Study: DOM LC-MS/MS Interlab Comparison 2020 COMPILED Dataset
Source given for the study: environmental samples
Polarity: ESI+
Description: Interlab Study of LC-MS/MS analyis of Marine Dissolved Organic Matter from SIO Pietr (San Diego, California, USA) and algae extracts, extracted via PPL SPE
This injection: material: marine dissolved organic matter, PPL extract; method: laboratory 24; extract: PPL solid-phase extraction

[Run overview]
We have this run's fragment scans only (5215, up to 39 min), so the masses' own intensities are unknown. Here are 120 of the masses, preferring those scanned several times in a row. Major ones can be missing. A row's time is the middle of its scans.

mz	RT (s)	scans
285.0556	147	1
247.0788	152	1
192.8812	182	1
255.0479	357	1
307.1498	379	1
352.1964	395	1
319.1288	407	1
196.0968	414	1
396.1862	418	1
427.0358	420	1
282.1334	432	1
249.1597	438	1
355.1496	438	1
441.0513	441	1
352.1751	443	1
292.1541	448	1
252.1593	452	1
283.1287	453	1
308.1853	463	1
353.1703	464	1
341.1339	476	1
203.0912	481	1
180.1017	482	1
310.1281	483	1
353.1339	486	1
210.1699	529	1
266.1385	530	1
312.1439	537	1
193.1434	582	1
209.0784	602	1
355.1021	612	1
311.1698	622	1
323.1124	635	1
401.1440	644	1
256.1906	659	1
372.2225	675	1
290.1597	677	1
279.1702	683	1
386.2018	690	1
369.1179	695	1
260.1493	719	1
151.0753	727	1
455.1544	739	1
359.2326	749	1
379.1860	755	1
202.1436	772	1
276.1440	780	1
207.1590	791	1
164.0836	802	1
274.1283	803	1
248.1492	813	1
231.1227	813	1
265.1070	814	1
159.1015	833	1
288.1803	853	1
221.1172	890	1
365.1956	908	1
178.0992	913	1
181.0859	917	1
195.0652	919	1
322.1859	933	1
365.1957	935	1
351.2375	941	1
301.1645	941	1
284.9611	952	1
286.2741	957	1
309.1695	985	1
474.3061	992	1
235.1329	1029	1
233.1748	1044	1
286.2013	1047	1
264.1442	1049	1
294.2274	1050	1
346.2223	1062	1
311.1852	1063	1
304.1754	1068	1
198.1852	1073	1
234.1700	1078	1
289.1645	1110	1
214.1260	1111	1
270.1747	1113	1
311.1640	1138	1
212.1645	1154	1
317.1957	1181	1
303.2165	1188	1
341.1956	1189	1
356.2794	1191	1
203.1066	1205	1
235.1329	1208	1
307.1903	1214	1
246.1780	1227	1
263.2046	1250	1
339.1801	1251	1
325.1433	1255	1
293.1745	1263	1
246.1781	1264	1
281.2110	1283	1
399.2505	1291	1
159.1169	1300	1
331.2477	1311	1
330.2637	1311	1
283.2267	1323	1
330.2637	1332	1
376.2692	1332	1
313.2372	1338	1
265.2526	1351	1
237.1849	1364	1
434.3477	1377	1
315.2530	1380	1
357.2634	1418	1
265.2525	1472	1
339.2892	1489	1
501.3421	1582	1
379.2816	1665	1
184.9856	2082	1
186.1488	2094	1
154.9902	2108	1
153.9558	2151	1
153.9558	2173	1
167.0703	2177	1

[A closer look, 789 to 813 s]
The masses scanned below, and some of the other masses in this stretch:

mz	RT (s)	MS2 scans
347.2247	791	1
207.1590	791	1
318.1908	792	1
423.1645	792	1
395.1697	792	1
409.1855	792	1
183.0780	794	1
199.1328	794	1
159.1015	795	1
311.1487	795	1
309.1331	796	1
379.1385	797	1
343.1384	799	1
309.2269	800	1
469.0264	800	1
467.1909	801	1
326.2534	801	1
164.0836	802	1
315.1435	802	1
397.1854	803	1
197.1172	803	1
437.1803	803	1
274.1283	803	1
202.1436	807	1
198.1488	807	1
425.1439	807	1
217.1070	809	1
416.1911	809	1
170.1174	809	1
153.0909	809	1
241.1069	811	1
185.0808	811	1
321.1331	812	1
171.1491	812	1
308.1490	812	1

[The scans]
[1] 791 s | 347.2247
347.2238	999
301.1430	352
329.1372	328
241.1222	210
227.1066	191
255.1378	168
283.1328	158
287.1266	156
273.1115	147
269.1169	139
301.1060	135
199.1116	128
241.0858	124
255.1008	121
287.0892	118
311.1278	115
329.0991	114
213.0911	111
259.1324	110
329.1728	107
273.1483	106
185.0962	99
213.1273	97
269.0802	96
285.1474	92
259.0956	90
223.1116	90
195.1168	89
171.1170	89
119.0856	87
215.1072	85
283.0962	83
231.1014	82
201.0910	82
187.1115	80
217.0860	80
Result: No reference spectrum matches. Formula: undetermined. Fragments with one fitting formula: 171.1170 C13H15+, 119.0856 C9H11+.

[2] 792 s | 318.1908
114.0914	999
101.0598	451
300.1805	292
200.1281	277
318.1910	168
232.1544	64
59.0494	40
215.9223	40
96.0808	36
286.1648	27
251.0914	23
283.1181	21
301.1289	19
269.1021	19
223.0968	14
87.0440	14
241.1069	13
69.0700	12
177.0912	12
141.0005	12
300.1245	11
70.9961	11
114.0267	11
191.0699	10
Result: Likely formula C15H27NO6 ([M+H]+, ion C15H28NO6+). Class: Fatty Acyls.
Peak formulas, by exact mass:
- 59.0494 C3H7O+
- 101.0598 C5H9O2+
- 114.0914 C6H12NO+
- 200.1281 C10H18NO3+
- 232.1544 C11H22NO4+ loss of C4H6O2
- 300.1805 C15H26NO5+ loss of H2O
- 318.1910 precursor

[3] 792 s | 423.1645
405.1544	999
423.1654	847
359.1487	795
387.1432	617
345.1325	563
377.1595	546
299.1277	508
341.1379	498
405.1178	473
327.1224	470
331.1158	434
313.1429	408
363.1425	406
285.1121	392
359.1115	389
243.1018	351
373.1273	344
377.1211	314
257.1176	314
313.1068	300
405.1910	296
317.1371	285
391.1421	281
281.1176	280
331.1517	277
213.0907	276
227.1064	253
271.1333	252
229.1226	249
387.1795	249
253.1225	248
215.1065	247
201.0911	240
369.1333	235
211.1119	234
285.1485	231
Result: Likely formula C21H26O9 ([M+H]+, ion C21H27O9+).
Peak formulas, by exact mass:
- 201.0911 C13H13O2+
- 211.1119 C15H15O+
- 213.0907 C14H13O2+
- 215.1065 C14H15O2+
- 227.1064 C15H15O2+
- 229.1226 C15H17O2+
- 243.1018 C15H15O3+
- 253.1225 C17H17O2+
- 257.1176 C16H17O3+
- 271.1333 C17H19O3+
- 281.1176 C18H17O3+
- 285.1121 C17H17O4+
- 285.1485 C18H21O3+
- 299.1277 C18H19O4+
- 313.1068 C18H17O5+
- 313.1429 C19H21O4+
- 327.1224 C19H19O5+
- 341.1379 C20H21O5+
- 345.1325 C19H21O6+ loss of C2H6O3
- 359.1487 C20H23O6+ loss of CH2O2 + H2O
- 369.1333 C21H21O6+ loss of 3 H2O
- 373.1273 C20H21O7+
- 377.1595 C20H25O7+ loss of CH2O2
- 387.1432 C21H23O7+ loss of 2 H2O
- 405.1544 C21H25O8+ loss of H2O
- 423.1654 precursor

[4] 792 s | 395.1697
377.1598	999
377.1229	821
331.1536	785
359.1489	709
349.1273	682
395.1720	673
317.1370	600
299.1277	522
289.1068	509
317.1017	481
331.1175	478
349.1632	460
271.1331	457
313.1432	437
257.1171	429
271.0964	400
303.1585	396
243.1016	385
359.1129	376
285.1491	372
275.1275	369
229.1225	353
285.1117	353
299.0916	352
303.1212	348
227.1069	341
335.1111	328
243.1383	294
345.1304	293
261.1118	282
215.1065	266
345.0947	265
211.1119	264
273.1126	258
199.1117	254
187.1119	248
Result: Likely formula C20H26O8 ([M+H]+, ion C20H27O8+).
Peak formulas, by exact mass:
- 187.1119 C13H15O+
- 199.1117 C14H15O+
- 211.1119 C15H15O+
- 215.1065 C14H15O2+
- 227.1069 C15H15O2+
- 229.1225 C15H17O2+
- 243.1016 C15H15O3+
- 243.1383 C16H19O2+
- 257.1171 C16H17O3+
- 261.1118 C15H17O4+
- 271.1331 C17H19O3+
- 273.1126 C16H17O4+
- 275.1275 C16H19O4+
- 285.1117 C17H17O4+
- 285.1491 C18H21O3+
- 289.1068 C16H17O5+
- 299.0916 C17H15O5+
- 299.1277 C18H19O4+
- 303.1585 C18H23O4+ loss of C2H4O4
- 313.1432 C19H21O4+
- 317.1017 C17H17O6+
- 331.1175 C18H19O6+
- 331.1536 C19H23O5+ loss of CH2O2 + H2O
- 349.1273 C18H21O7+ loss of C2H6O
- 359.1489 C20H23O6+ loss of 2 H2O
- 377.1598 C20H25O7+ loss of H2O
- 395.1720 precursor

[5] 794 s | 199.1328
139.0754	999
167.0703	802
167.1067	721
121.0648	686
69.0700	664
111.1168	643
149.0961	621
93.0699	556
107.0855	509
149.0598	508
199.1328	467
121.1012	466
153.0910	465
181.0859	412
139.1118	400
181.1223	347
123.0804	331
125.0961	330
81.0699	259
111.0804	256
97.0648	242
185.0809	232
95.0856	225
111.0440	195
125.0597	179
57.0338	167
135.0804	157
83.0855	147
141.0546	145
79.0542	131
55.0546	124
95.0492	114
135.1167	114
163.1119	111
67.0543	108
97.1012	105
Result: Ion formula C11H19O3+; adduct and structure open.
Peak formulas, by exact mass:
- 55.0546 C4H7+
- 57.0338 C3H5O+
- 67.0543 C5H7+
- 69.0700 C5H9+
- 79.0542 C6H7+
- 81.0699 C6H9+
- 83.0855 C6H11+
- 93.0699 C7H9+
- 95.0492 C6H7O+
- 95.0856 C7H11+
- 97.0648 C6H9O+
- 97.1012 C7H13+
- 107.0855 C8H11+ loss of C3H8O3
- 111.0440 C6H7O2+ loss of C5H12O
- 111.0804 C7H11O+ loss of C4H8O2
- 111.1168 C8H15+ loss of C3H4O3
- 121.0648 C8H9O+
- 121.1012 C9H13+ loss of C2H6O3
- 123.0804 C8H11O+ loss of C3H8O2
- 125.0597 C7H9O2+ loss of C4H10O
- 125.0961 C8H13O+ loss of C3H6O2
- 135.0804 C9H11O+
- 135.1167 C10H15+ loss of CH2O2 + H2O
- 139.0754 C8H11O2+ loss of C3H8O
- 139.1118 C9H15O+ loss of C2H4O2
- 141.0546 C7H9O3+ loss of C4H10
- 149.0961 C10H13O+
- 153.0910 C9H13O2+ loss of C2H6O
- 163.1119 C11H15O+ loss of 2 H2O
- 167.1067 C10H15O2+ loss of CH4O
- 181.1223 C11H17O2+ loss of H2O
- 199.1328 precursor

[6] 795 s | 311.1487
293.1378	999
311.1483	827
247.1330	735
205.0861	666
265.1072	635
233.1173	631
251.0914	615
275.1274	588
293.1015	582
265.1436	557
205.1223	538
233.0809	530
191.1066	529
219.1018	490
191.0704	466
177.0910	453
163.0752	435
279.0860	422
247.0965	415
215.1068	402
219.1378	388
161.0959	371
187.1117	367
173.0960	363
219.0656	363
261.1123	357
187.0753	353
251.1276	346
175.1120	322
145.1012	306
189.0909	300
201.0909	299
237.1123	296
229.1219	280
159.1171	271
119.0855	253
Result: Likely formula C16H22O6 ([M+H]+, ion C16H23O6+).
Peak formulas, by exact mass:
- 119.0855 C9H11+
- 145.1012 C11H13+
- 159.1171 C12H15+
- 161.0959 C11H13O+
- 163.0752 C10H11O2+
- 173.0960 C12H13O+
- 175.1120 C12H15O+
- 177.0910 C11H13O2+
- 187.1117 C13H15O+
- 189.0909 C12H13O2+
- 191.0704 C11H11O3+
- 191.1066 C12H15O2+
- 201.0909 C13H13O2+
- 205.0861 C12H13O3+
- 205.1223 C13H17O2+
- 215.1068 C14H15O2+
- 219.1018 C13H15O3+ loss of C3H8O3
- 219.1378 C14H19O2+ loss of C2H4O4
- 229.1219 C15H17O2+
- 233.0809 C13H13O4+
- 233.1173 C14H17O3+ loss of C2H6O3
- 237.1123 C13H17O4+ loss of C3H6O2
- 247.0965 C14H15O4+
- 247.1330 C15H19O3+ loss of CH2O2 + H2O
- 251.0914 C13H15O5+ loss of C3H8O
- 251.1276 C14H19O4+ loss of C2H4O2
- 261.1123 C15H17O4+
- 265.1072 C14H17O5+ loss of C2H6O
- 265.1436 C15H21O4+ loss of CH2O2
- 275.1274 C16H19O4+ loss of 2 H2O
- 293.1378 C16H21O5+ loss of H2O
- 311.1483 precursor

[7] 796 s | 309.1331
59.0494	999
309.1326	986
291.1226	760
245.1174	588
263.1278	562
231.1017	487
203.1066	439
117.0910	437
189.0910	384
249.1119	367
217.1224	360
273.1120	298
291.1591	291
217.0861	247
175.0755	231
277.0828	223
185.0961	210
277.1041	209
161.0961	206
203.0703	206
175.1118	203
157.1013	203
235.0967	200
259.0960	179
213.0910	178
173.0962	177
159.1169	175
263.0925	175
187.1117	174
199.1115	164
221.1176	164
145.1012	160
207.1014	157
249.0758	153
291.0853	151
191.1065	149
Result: Likely formula C16H20O6 ([M+H]+, ion C16H21O6+).
Peak formulas, by exact mass:
- 59.0494 C3H7O+
- 117.0910 C6H13O2+
- 145.1012 C11H13+
- 157.1013 C12H13+
- 159.1169 C12H15+
- 161.0961 C11H13O+
- 173.0962 C12H13O+
- 175.0755 C11H11O2+
- 175.1118 C12H15O+
- 185.0961 C13H13O+
- 187.1117 C13H15O+
- 189.0910 C12H13O2+
- 191.1065 C12H15O2+
- 199.1115 C14H15O+
- 203.0703 C12H11O3+
- 203.1066 C13H15O2+
- 207.1014 C12H15O3+
- 213.0910 C14H13O2+
- 217.0861 C13H13O3+ loss of C3H8O3
- 217.1224 C14H17O2+ loss of C2H4O4
- 221.1176 C13H17O3+ loss of C3H4O3
- 231.1017 C14H15O3+ loss of C2H6O3
- 235.0967 C13H15O4+ loss of C3H6O2
- 245.1174 C15H17O3+ loss of CH2O2 + H2O
- 249.0758 C13H13O5+ loss of C3H8O
- 249.1119 C14H17O4+ loss of C2H4O2
- 259.0960 C15H15O4+
- 263.0925 C14H15O5+ loss of C2H6O
- 263.1278 C15H19O4+ loss of CH2O2
- 273.1120 C16H17O4+ loss of 2 H2O
- 291.1226 C16H19O5+ loss of H2O
- 309.1326 precursor

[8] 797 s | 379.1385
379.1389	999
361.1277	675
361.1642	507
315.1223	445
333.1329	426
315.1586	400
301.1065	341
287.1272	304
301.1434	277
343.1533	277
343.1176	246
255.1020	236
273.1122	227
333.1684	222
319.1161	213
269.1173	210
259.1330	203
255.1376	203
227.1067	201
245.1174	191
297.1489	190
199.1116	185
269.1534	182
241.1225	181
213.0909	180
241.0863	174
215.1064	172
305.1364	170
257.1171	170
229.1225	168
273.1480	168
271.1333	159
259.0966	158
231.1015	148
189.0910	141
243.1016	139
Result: Ion formula C19H23O8+; adduct and structure open.
Peak formulas, by exact mass:
- 189.0910 C12H13O2+
- 199.1116 C14H15O+
- 213.0909 C14H13O2+
- 215.1064 C14H15O2+
- 227.1067 C15H15O2+
- 229.1225 C15H17O2+
- 231.1015 C14H15O3+
- 241.0863 C15H13O3+
- 241.1225 C16H17O2+
- 243.1016 C15H15O3+
- 245.1174 C15H17O3+
- 255.1020 C16H15O3+
- 255.1376 C17H19O2+
- 257.1171 C16H17O3+
- 259.0966 C15H15O4+
- 259.1330 C16H19O3+
- 269.1173 C17H17O3+
- 271.1333 C17H19O3+
- 273.1122 C16H17O4+
- 273.1480 C17H21O3+
- 287.1272 C17H19O4+ loss of C2H4O4
- 301.1065 C17H17O5+ loss of C2H6O3
- 301.1434 C18H21O4+ loss of CH2O4
- 315.1223 C18H19O5+ loss of CH2O2 + H2O
- 333.1329 C18H21O6+ loss of CH2O2
- 343.1176 C19H19O6+ loss of 2 H2O
- 361.1277 C19H21O7+ loss of H2O
- 379.1389 precursor

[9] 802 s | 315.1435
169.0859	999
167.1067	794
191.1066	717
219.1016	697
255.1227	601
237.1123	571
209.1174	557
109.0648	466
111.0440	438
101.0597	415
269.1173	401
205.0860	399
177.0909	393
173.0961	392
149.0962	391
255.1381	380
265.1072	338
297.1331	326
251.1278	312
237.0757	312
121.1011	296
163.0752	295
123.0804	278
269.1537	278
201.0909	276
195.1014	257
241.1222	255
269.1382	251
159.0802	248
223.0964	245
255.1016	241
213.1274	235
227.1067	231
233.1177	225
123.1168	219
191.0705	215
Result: Likely formula C15H22O7 ([M+H]+, ion C15H23O7+).
Peak formulas, by exact mass:
- 101.0597 C5H9O2+
- 109.0648 C7H9O+
- 111.0440 C6H7O2+
- 121.1011 C9H13+
- 123.0804 C8H11O+
- 123.1168 C9H15+
- 149.0962 C10H13O+
- 159.0802 C11H11O+
- 163.0752 C10H11O2+
- 167.1067 C10H15O2+
- 169.0859 C9H13O3+
- 173.0961 C12H13O+
- 177.0909 C11H13O2+
- 191.1066 C12H15O2+
- 195.1014 C11H15O3+
- 201.0909 C13H13O2+
- 205.0860 C12H13O3+
- 209.1174 C12H17O3+
- 219.1016 C13H15O3+
- 223.0964 C12H15O4+ loss of C3H8O3
- 233.1177 C14H17O3+
- 237.0757 C12H13O5+
- 237.1123 C13H17O4+ loss of C2H6O3
- 251.1278 C14H19O4+ loss of CH2O2 + H2O
- 255.1227 C13H19O5+ loss of C2H4O2
- 265.1072 C14H17O5+
- 269.1382 C14H21O5+ loss of CH2O2
- 297.1331 C15H21O6+ loss of H2O

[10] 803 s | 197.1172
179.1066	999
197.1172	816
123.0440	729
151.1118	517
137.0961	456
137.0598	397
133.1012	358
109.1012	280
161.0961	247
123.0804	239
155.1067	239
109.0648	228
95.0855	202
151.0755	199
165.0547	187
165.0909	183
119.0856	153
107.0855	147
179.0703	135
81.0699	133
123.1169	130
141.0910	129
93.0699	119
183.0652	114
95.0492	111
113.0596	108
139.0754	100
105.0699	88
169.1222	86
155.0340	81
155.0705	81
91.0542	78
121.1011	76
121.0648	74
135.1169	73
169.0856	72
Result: Likely formula C11H16O3 ([M+H]+, ion C11H17O3+).
Possible structures for C11H16O3 [M+H]+ (probability):
- Loliolide, CC1(C)CC(O)CC2(C)OC(=O)C=C12, p=24%
- not listed, p=76%
Peak formulas, by exact mass:
- 81.0699 C6H9+
- 91.0542 C7H7+
- 93.0699 C7H9+
- 95.0492 C6H7O+
- 95.0855 C7H11+
- 105.0699 C8H9+ loss of C3H8O3
- 107.0855 C8H11+ loss of C3H6O3
- 109.0648 C7H9O+ loss of C4H8O2
- 109.1012 C8H13+ loss of C3H4O3
- 113.0596 C6H9O2+ loss of C5H8O
- 119.0856 C9H11+ loss of C2H6O3
- 121.0648 C8H9O+ loss of C3H8O2
- 121.1011 C9H13+ loss of C2H4O3
- 123.0440 C7H7O2+ loss of C4H10O
- 123.0804 C8H11O+ loss of C3H6O2
- 123.1169 C9H15+ loss of C2H2O3
- 133.1012 C10H13+ loss of CH2O2 + H2O
- 135.1169 C10H15+ loss of CH2O3
- 137.0598 C8H9O2+ loss of C3H8O
- 137.0961 C9H13O+ loss of C2H4O2
- 139.0754 C8H11O2+ loss of C3H6O
- 141.0910 C8H13O2+ loss of C3H4O
- 151.0755 C9H11O2+ loss of C2H6O
- 151.1118 C10H15O+ loss of CH2O2
- 155.0705 C8H11O3+ loss of C3H6
- 155.1067 C9H15O2+ loss of C2H2O
- 161.0961 C11H13O+ loss of 2 H2O
- 165.0909 C10H13O2+ loss of CH4O
- 169.0856 C9H13O3+ loss of C2H4
- 169.1222 C10H17O2+ loss of CO
- 179.1066 C11H15O2+ loss of H2O
- 197.1172 precursor

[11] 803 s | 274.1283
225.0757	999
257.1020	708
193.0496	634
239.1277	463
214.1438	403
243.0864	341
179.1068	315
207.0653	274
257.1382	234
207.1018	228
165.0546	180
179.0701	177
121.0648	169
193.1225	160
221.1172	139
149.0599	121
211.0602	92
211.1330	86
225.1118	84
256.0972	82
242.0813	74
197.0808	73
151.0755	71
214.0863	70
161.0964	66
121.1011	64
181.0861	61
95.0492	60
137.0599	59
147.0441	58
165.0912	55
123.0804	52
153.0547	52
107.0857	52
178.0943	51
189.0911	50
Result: Ion formula C12H20NO6+; adduct and structure open.
Peak formulas, by exact mass:
- 95.0492 C6H7O+
- 107.0857 C8H11+
- 121.0648 C8H9O+
- 121.1011 C9H13+
- 123.0804 C8H11O+
- 137.0599 C8H9O2+
- 147.0441 C9H7O2+
- 149.0599 C9H9O2+
- 151.0755 C9H11O2+
- 153.0547 C8H9O3+
- 161.0964 C11H13O+
- 165.0546 C9H9O3+
- 165.0912 C10H13O2+
- 179.0701 C10H11O3+
- 179.1068 C11H15O2+ loss of CH5NO4
- 181.0861 C10H13O3+ loss of C2H7NO3
- 193.0496 C10H9O4+
- 197.0808 C10H13O4+ loss of C2H7NO2
- 207.0653 C11H11O4+
- 211.0602 C10H11O5+
- 225.0757 C11H13O5+
- 243.0864 C11H15O6+ loss of CH5N
- 257.1020 C12H17O6+ loss of NH3

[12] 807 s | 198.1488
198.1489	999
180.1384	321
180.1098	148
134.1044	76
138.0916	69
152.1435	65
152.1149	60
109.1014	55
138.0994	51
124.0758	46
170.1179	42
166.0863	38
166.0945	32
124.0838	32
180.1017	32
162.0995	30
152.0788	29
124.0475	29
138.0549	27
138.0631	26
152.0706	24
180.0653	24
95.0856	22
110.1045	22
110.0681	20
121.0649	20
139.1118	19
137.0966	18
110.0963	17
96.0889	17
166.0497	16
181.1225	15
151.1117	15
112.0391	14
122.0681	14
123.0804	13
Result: Ion formula C11H20NO2+; adduct and structure open. This scan alone may not settle the call.
Peak formulas, by exact mass:
- 95.0856 C7H11+
- 109.1014 C8H13+ loss of C3H7NO2
- 110.0963 C7H12N+ loss of C4H8O2
- 112.0391 C5H6NO2+ loss of C6H14
- 121.0649 C8H9O+
- 123.0804 C8H11O+ loss of C3H9NO
- 124.0758 C7H10NO+ loss of C4H10O
- 137.0966 C9H13O+ loss of C2H7NO
- 138.0916 C8H12NO+ loss of C3H8O
- 139.1118 C9H15O+ loss of C2H5NO
- 151.1117 C10H15O+ loss of CH5NO
- 152.1435 C10H18N+ loss of CH2O2
- 170.1179 C9H16NO2+ loss of C2H4
- 180.1384 C11H18NO+ loss of H2O
- 181.1225 C11H17O2+ loss of NH3
- 198.1489 precursor

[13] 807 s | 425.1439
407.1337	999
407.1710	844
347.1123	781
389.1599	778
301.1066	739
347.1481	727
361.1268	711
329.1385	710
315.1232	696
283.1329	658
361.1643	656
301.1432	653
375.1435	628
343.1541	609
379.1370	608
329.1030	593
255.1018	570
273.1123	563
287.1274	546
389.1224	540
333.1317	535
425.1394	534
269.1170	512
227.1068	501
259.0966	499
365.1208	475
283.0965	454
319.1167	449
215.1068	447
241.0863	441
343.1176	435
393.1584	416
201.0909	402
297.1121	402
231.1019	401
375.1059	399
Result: Likely formula C20H24O10 ([M+H]+, ion C20H25O10+).
Peak formulas, by exact mass:
- 201.0909 C13H13O2+
- 215.1068 C14H15O2+
- 227.1068 C15H15O2+
- 231.1019 C14H15O3+
- 241.0863 C15H13O3+
- 255.1018 C16H15O3+
- 259.0966 C15H15O4+
- 269.1170 C17H17O3+
- 273.1123 C16H17O4+
- 283.0965 C17H15O4+
- 283.1329 C18H19O3+
- 287.1274 C17H19O4+
- 297.1121 C18H17O4+
- 301.1066 C17H17O5+
- 301.1432 C18H21O4+
- 315.1232 C18H19O5+
- 329.1030 C18H17O6+
- 329.1385 C19H21O5+ loss of CH4O5
- 343.1176 C19H19O6+
- 347.1123 C18H19O7+ loss of C2H6O3
- 347.1481 C19H23O6+ loss of CH2O4
- 389.1224 C20H21O8+ loss of 2 H2O
- 407.1337 C20H23O9+ loss of H2O
- 425.1394 precursor

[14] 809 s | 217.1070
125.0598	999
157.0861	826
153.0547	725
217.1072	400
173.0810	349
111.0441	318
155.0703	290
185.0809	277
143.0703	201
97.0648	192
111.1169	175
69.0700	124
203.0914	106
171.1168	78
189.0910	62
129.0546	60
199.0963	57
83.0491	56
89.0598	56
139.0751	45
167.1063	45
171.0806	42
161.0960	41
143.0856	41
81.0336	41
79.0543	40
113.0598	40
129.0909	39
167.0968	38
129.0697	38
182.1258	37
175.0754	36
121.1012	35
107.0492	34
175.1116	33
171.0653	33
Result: Likely formula C10H16O5 ([M+H]+, ion C10H17O5+).
Possible structures for C10H16O5 [M+H]+ (probability):
- dimethyl 4-oxooctanedioate, COC(=O)CCCC(=O)CCC(=O)OC, p=6%
- dimethyl 3-acetylhexanedioate, COC(=O)CCC(CC(=O)OC)C(C)=O, p=4%
- not listed, p=90%
Peak formulas, by exact mass:
- 69.0700 C5H9+
- 81.0336 C5H5O+
- 83.0491 C5H7O+
- 89.0598 C4H9O2+
- 97.0648 C6H9O+
- 111.0441 C6H7O2+
- 111.1169 C8H15+
- 125.0598 C7H9O2+ loss of C3H8O3
- 129.0546 C6H9O3+ loss of C4H8O2
- 139.0751 C8H11O2+ loss of C2H6O3
- 143.0703 C7H11O3+ loss of C3H6O2
- 153.0547 C8H9O3+
- 155.0703 C8H11O3+ loss of C2H6O2
- 157.0861 C8H13O3+ loss of C2H4O2
- 173.0810 C8H13O4+ loss of C2H4O
- 185.0809 C9H13O4+ loss of CH4O
- 199.0963 C10H15O4+ loss of H2O
- 203.0914 C9H15O5+ loss of CH2
- 217.1072 precursor

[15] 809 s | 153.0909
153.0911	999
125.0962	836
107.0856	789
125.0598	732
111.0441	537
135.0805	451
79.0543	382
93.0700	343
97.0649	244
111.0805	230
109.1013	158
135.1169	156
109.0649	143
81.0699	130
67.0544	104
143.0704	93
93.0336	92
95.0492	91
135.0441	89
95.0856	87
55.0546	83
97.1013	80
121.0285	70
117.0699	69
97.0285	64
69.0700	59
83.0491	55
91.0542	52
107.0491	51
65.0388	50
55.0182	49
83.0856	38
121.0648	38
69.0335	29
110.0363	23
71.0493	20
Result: Ion formula C9H13O2+; adduct and structure open.
Peak formulas, by exact mass:
- 55.0182 C3H3O+ loss of C6H10O
- 55.0546 C4H7+ loss of C5H6O2
- 65.0388 C5H5+ loss of C4H8O2
- 67.0544 C5H7+ loss of C4H6O2
- 69.0700 C5H9+ loss of C4H4O2
- 79.0543 C6H7+ loss of C3H6O2
- 81.0699 C6H9+ loss of C3H4O2
- 83.0491 C5H7O+ loss of C4H6O
- 83.0856 C6H11+ loss of C3H2O2
- 91.0542 C7H7+ loss of C2H6O2
- 93.0336 C6H5O+ loss of C3H8O
- 93.0700 C7H9+ loss of C2H4O2
- 95.0492 C6H7O+ loss of C3H6O
- 95.0856 C7H11+ loss of C2H2O2
- 97.0285 C5H5O2+ loss of C4H8
- 97.0649 C6H9O+ loss of C3H4O
- 97.1013 C7H13+ loss of C2O2
- 107.0491 C7H7O+ loss of C2H6O
- 107.0856 C8H11+ loss of CH2O2
- 109.0649 C7H9O+ loss of C2H4O
- 109.1013 C8H13+ loss of CO2
- 111.0441 C6H7O2+ loss of C3H6
- 111.0805 C7H11O+ loss of C2H2O
- 117.0699 C9H9+ loss of 2 H2O
- 121.0648 C8H9O+ loss of CH4O
- 125.0598 C7H9O2+ loss of C2H4
- 125.0962 C8H13O+ loss of CO
- 135.0805 C9H11O+ loss of H2O
- 153.0911 precursor

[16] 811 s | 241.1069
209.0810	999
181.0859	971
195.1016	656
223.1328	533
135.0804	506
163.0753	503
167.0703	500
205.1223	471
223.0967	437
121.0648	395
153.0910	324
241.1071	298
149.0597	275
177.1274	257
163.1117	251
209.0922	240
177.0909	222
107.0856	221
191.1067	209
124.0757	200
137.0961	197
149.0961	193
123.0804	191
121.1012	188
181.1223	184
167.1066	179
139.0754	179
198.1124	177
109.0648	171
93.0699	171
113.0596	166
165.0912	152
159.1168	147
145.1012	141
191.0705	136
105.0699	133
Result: Likely formula C12H16O5 ([M+H]+, ion C12H17O5+).
Peak formulas, by exact mass:
- 93.0699 C7H9+
- 105.0699 C8H9+
- 107.0856 C8H11+
- 109.0648 C7H9O+
- 113.0596 C6H9O2+
- 121.0648 C8H9O+
- 121.1012 C9H13+
- 123.0804 C8H11O+
- 135.0804 C9H11O+
- 137.0961 C9H13O+
- 139.0754 C8H11O2+
- 145.1012 C11H13+ loss of CH4O5
- 149.0597 C9H9O2+ loss of C3H8O3
- 149.0961 C10H13O+ loss of C2H4O4
- 153.0910 C9H13O2+ loss of C3H4O3
- 163.0753 C10H11O2+ loss of C2H6O3
- 163.1117 C11H15O+ loss of CH2O4
- 165.0912 C10H13O2+ loss of C2H4O3
- 167.0703 C9H11O3+ loss of C3H6O2
- 167.1066 C10H15O2+ loss of C2H2O3
- 177.0909 C11H13O2+ loss of CH2O2 + H2O
- 181.0859 C10H13O3+ loss of C2H4O2
- 191.0705 C11H11O3+
- 195.1016 C11H15O3+ loss of CH2O2
- 209.0810 C11H13O4+ loss of CH4O
- 223.0967 C12H15O4+ loss of H2O
- 241.1071 precursor

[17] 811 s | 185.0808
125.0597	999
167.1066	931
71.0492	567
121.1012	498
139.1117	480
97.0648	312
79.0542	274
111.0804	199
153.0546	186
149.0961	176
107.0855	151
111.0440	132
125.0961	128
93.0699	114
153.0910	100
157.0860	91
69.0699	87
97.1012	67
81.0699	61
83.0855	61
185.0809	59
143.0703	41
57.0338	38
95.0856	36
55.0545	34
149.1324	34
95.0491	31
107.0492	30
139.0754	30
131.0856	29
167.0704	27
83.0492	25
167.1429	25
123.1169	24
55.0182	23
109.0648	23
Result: Ion formula C9H13O4+; adduct and structure open.
Peak formulas, by exact mass:
- 69.0699 C5H9+
- 71.0492 C4H7O+
- 79.0542 C6H7+
- 81.0699 C6H9+
- 83.0855 C6H11+
- 93.0699 C7H9+ loss of C2H4O4
- 97.0648 C6H9O+ loss of C3H4O3
- 97.1012 C7H13+ loss of C2O4
- 107.0855 C8H11+ loss of CH2O4
- 111.0440 C6H7O2+ loss of C3H6O2
- 111.0804 C7H11O+ loss of C2H2O3
- 125.0597 C7H9O2+ loss of C2H4O2
- 143.0703 C7H11O3+ loss of C2H2O
- 153.0546 C8H9O3+ loss of CH4O
- 157.0860 C8H13O3+ loss of CO
- 185.0809 precursor

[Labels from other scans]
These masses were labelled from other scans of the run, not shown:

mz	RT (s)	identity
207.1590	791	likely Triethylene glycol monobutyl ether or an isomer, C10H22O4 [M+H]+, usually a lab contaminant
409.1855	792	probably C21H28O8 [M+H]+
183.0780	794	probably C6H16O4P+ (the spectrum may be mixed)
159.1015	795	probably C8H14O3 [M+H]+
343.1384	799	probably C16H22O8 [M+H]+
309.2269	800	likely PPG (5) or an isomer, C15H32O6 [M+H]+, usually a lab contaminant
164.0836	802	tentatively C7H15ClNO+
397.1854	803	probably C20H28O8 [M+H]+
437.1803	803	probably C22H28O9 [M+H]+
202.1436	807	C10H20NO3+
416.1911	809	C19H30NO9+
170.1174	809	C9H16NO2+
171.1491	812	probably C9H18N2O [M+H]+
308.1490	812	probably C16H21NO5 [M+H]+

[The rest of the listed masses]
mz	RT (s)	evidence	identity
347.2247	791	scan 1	unknown
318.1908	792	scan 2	probably C15H27NO6 [M+H]+
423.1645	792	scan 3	probably C21H26O9 [M+H]+
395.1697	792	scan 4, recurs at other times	probably C20H26O8 [M+H]+ (perhaps background, or a peak's tail)
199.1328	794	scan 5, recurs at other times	C11H19O3+ (perhaps background, or a peak's tail)
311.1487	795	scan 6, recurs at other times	probably C16H22O6 [M+H]+ (perhaps background, or a peak's tail)
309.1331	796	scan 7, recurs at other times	probably C16H20O6 [M+H]+ (perhaps background, or a peak's tail)
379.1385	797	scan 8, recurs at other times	C19H23O8+ (perhaps background, or a peak's tail)
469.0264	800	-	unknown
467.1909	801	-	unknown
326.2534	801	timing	probably [M+NH4]+ of the molecule that gives 309.2269 (likely PPG (5) or an isomer), usually a lab contaminant
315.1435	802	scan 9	probably C15H22O7 [M+H]+
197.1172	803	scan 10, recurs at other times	probably C11H16O3 [M+H]+ (perhaps background, or a peak's tail)
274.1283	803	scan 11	C12H20NO6+
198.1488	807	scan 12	probably C11H20NO2+
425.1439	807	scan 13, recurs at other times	probably C20H24O10 [M+H]+ (perhaps background, or a peak's tail)
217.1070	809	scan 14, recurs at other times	probably C10H16O5 [M+H]+ (perhaps background, or a peak's tail)
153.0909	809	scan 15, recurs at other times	C9H13O2+ (perhaps background, or a peak's tail)
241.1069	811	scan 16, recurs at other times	probably C12H16O5 [M+H]+ (perhaps background, or a peak's tail)
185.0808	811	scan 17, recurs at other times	C9H13O4+ (perhaps background, or a peak's tail)
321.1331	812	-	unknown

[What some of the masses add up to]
- At 800 s, 2 masses probably come from one molecule, likely PPG (5) or an isomer (C15H32O6), usually a lab contaminant: 309.2269 [M+H]+ and 326.2534 [M+NH4]+.